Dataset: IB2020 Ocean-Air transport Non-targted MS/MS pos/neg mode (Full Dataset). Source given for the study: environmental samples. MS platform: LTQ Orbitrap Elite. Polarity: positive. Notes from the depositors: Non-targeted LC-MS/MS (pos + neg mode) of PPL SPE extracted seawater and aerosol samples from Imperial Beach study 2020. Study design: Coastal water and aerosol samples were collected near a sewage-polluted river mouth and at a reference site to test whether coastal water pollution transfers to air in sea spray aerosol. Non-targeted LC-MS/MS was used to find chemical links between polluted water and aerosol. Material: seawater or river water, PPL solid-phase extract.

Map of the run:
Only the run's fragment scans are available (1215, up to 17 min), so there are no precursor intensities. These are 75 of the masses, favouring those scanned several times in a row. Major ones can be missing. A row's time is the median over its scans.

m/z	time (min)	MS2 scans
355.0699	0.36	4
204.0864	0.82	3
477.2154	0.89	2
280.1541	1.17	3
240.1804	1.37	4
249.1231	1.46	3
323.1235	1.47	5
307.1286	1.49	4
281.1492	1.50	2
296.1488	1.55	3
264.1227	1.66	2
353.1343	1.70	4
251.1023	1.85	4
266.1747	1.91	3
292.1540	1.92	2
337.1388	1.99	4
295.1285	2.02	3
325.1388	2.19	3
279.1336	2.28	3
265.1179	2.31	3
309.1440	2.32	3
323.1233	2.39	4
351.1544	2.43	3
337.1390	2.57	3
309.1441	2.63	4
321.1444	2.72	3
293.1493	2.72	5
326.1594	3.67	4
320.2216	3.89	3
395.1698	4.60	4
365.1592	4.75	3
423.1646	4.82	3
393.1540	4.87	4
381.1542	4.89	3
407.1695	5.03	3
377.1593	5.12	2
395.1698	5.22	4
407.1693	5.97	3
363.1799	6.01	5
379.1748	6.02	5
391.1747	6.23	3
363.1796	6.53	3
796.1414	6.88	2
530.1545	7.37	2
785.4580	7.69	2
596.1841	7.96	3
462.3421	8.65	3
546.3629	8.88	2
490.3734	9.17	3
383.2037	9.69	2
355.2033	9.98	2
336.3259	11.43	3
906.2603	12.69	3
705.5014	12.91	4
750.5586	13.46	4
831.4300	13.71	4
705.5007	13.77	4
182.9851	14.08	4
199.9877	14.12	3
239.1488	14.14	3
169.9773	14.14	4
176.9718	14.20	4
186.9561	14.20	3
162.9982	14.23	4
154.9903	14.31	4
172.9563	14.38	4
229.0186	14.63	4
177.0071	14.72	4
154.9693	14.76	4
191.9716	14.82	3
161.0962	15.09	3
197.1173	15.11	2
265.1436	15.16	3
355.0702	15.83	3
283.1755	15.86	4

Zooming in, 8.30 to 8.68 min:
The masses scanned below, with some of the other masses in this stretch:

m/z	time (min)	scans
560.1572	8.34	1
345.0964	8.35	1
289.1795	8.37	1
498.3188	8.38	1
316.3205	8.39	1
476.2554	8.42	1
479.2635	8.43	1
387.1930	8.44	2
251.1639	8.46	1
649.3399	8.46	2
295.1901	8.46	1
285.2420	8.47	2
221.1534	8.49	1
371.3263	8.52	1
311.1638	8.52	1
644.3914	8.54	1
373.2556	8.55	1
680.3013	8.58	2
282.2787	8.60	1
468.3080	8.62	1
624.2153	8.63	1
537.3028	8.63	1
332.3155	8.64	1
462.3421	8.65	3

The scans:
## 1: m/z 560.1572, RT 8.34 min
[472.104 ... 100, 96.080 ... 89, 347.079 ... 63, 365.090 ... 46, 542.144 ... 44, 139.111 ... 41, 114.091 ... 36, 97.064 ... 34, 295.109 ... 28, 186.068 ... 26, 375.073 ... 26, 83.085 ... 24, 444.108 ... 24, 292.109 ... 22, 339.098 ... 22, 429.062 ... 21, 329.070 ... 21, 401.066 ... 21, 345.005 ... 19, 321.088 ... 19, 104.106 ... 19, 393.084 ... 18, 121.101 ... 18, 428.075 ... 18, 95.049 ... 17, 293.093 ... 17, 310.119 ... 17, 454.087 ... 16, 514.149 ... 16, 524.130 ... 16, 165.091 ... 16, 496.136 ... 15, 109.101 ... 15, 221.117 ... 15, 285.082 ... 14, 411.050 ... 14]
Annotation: Neutral losses: H2O to 542.144, CH2O2 to 514.149. Small ions: 165.091 C10H13O2+, 139.111 C9H15O+, 121.101 C9H13+, 114.091 C6H12NO+, 109.101 C8H13+, 104.106 C5H14NO+, 97.064 C6H9O+, 96.080 C6H10N+, 95.049 C6H7O+, 83.085 C6H11+. Often a marker: 104.106 (choline); isomers are possible.

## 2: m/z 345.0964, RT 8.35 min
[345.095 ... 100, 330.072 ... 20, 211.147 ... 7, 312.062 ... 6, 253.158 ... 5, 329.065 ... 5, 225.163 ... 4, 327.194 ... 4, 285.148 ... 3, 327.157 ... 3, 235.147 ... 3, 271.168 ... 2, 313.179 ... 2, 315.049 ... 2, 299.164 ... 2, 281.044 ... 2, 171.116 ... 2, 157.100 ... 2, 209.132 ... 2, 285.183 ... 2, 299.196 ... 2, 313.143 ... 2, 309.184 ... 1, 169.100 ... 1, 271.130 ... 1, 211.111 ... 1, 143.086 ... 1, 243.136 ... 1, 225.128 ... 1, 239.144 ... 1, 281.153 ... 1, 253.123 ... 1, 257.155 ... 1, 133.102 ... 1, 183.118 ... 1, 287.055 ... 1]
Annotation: Ion C18H17O7+, likely [M+H]+ of C18H16O7; structure open.

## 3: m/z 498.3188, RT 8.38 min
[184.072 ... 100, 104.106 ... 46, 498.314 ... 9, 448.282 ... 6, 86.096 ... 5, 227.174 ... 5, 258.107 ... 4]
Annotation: Tentatively the lipid LPC 15:0;O (C23H48NO8P, [M+H]+).
Peak formulas, by exact mass: 498.314 C23H49NO8P+ precursor; 448.282 C22H43NO6P+; 184.072 C5H15NO4P+; 104.106 C5H14NO+; 86.096 C5H12N+

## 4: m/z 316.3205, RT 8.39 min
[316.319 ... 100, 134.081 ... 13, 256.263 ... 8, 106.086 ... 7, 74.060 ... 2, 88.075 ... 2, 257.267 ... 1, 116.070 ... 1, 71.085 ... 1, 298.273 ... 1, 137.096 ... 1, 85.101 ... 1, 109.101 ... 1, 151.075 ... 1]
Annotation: The ion is C19H42NO2+.
Possible structures (probability): 2-[2-hydroxyethyl(pentadecyl)amino]ethanol, CCCCCCCCCCCCCCCN(CCO)CCO as [M+H]+: 0.17; FA 19:0, CCCCCCCCCCCCCCCCCCC(=O)O as [M+NH4]+: 0.11; Methyl stearate, CCCCCCCCCCCCCCCCCC(=O)OC as [M+NH4]+: 0.07; something else: 0.65
Peak formulas, by exact mass: 316.319 C19H42NO2+ precursor; 256.263 C16H34NO+ (loss of C3H8O); 109.101 C8H13+; 106.086 C4H12NO2+; 88.075 C4H10NO+; 85.101 C6H13+; 74.060 C3H8NO+; 71.085 C5H11+

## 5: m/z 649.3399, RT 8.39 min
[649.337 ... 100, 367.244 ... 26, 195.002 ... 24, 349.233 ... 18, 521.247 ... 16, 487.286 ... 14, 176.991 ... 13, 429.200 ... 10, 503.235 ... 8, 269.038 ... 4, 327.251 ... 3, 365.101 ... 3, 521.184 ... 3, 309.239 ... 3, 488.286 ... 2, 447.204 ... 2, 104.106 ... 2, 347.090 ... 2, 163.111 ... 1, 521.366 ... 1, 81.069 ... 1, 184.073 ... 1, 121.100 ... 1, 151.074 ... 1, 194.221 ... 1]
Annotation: Ion formula probably C29H54NaO14+. This scan alone may not settle the call.

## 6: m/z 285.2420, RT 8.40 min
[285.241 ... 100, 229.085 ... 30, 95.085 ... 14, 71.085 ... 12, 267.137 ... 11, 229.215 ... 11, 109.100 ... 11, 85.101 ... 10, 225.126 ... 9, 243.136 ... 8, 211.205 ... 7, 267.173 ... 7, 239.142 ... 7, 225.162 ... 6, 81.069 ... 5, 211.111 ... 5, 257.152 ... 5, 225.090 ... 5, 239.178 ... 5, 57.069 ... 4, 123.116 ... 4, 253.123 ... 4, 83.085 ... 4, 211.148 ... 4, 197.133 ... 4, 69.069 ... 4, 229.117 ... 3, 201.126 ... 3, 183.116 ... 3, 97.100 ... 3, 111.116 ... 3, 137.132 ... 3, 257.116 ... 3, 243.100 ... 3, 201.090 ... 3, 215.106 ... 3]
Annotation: The ion is C17H33O3+.

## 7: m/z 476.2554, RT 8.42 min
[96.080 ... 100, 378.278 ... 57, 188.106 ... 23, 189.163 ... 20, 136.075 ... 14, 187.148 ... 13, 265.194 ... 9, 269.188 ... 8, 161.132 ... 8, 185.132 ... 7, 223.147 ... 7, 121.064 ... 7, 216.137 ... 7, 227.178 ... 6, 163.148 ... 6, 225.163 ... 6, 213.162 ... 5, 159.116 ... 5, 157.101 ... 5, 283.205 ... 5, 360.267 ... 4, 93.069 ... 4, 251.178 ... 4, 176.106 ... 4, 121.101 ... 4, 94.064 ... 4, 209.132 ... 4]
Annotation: Neutral losses: H3PO4 to 378.278. Small ions: 163.148 C12H19+, 161.132 C12H17+, 136.075 C8H10NO+, 121.064 C8H9O+, 96.080 C6H10N+. Formula candidates: C26H39NO5P+ 0.29.

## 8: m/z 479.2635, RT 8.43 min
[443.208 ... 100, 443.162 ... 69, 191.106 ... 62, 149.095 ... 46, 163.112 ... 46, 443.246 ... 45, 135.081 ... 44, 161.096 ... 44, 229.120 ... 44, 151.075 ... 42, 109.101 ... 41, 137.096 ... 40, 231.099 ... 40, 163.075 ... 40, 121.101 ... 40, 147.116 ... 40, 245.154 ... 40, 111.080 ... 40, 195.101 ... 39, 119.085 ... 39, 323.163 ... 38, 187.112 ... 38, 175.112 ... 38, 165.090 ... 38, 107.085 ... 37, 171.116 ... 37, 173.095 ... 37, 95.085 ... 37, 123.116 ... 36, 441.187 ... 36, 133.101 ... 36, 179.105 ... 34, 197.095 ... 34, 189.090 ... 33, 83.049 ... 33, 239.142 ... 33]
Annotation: Ion C26H39O8+, likely [M+H]+ of C26H38O8; structure open.
Peak formulas, by exact mass: 239.142 C17H19O+; 197.095 C14H13O+; 195.101 C11H15O3+; 191.106 C12H15O2+; 189.090 C12H13O2+; 187.112 C13H15O+; 173.095 C12H13O+; 171.116 C13H15+; 165.090 C10H13O2+; 163.112 C11H15O+; 163.075 C10H11O2+; 161.096 C11H13O+; 151.075 C9H11O2+; 149.095 C10H13O+; 147.116 C11H15+; 137.096 C9H13O+; 135.081 C9H11O+; 133.101 C10H13+; 123.116 C9H15+; 121.101 C9H13+; 119.085 C9H11+; 111.080 C7H11O+; 109.101 C8H13+; 107.085 C8H11+; 95.085 C7H11+; 83.049 C5H7O+

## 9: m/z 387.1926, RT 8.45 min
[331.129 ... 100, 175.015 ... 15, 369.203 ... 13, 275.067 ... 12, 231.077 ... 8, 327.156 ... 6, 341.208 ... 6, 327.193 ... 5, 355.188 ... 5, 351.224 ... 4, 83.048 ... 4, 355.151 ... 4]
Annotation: Ion formula probably C21H27N2O5+. This scan alone may not settle the call.

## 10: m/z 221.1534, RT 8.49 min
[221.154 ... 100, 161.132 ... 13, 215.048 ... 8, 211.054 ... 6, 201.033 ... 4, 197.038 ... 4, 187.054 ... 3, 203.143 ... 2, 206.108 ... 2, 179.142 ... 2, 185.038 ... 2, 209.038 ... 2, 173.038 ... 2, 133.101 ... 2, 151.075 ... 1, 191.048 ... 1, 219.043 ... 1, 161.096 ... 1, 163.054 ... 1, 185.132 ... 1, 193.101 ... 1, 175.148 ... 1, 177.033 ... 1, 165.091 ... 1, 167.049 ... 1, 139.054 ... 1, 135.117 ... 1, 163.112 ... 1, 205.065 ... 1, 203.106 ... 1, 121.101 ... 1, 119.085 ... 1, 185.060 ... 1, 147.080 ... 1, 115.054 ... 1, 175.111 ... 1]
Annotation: Ion C14H21O2+, likely [M+H]+ of C14H20O2; structure open.

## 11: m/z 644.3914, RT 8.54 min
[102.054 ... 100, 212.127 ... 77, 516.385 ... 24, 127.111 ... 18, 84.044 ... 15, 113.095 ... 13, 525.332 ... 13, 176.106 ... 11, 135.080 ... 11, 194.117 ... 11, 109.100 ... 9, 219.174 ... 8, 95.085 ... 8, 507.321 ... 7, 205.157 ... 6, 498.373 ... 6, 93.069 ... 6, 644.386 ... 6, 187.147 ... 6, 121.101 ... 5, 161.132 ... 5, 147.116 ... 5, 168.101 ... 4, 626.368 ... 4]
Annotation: Small ions: 135.080 C9H11O+, 127.111 C8H15O+, 113.095 C7H13O+, 109.100 C8H13+, 102.054 C4H8NO2+, 95.085 C7H11+, 93.069 C7H9+, 84.044 C4H6NO+.

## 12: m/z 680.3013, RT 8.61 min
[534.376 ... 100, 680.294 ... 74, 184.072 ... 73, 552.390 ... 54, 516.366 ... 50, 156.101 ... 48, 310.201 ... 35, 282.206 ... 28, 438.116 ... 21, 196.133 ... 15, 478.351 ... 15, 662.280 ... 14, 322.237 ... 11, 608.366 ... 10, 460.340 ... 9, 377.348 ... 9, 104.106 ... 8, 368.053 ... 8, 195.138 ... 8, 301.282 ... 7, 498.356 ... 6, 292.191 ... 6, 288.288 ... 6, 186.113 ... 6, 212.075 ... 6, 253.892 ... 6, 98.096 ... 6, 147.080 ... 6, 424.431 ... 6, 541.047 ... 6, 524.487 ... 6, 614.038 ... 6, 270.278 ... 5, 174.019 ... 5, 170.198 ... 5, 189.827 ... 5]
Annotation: Small ions: 156.101 C8H14NO2+, 104.106 C5H14NO+, 98.096 C6H12N+.

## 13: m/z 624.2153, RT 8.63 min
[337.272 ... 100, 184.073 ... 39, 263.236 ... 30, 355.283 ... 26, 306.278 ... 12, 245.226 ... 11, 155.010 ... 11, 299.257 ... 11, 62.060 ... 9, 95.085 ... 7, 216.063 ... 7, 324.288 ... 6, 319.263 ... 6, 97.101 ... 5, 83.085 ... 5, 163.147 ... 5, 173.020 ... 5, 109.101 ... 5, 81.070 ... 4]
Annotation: Small ions: 163.147 C12H19+, 97.101 C7H13+, 95.085 C7H11+, 83.085 C6H11+, 62.060 C2H8NO+.

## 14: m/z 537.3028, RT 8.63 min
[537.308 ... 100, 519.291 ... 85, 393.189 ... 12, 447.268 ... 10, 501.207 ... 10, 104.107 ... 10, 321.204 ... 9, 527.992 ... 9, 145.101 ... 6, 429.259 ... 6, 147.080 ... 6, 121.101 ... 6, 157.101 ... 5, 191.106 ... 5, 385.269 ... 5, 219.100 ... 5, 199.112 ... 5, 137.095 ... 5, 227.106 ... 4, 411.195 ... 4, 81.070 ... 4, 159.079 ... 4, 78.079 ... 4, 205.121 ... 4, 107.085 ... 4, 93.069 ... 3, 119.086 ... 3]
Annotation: Neutral losses: H2O to 519.291. Small ions: 157.101 C12H13+, 145.101 C11H13+, 137.095 C9H13O+, 121.101 C9H13+, 104.107 C5H14NO+.

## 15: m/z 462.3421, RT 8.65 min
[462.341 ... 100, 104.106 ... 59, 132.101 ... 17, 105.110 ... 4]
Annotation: [M+H]+ of C24H47NO7; a weak lead is LDGCC 14:0, CCCCCCCCCCCCCC(=O)OCC(O)COC(OCC[N+](C)(C)C)C(=O)[O-] or something close to it.
Peak formulas, by exact mass: 462.341 C24H48NO7+ precursor; 132.101 C6H14NO2+; 104.106 C5H14NO+

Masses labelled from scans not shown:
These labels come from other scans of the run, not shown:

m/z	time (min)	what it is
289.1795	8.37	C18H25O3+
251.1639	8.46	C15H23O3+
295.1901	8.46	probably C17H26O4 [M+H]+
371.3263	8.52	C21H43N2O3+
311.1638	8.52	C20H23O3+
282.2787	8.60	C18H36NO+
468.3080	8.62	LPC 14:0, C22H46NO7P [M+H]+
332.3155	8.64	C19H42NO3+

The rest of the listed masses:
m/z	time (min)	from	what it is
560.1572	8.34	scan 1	unassigned
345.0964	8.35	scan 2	probably C18H16O7 [M+H]+
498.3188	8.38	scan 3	tentatively LPC 15:0;O, C23H48NO8P [M+H]+
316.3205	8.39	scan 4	C19H42NO2+
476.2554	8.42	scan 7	unassigned
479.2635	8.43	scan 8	probably C26H38O8 [M+H]+
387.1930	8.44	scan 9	tentatively C21H27N2O5+
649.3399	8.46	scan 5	tentatively C29H54NaO14+
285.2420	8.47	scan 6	probably C17H33O3+
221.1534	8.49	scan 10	probably C14H20O2 [M+H]+
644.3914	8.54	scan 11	unassigned
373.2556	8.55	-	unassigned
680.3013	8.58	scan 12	unassigned
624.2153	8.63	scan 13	unassigned
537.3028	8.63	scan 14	unassigned
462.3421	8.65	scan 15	tentatively LDGCC 14:0 or an isomer, C24H47NO7 [M+H]+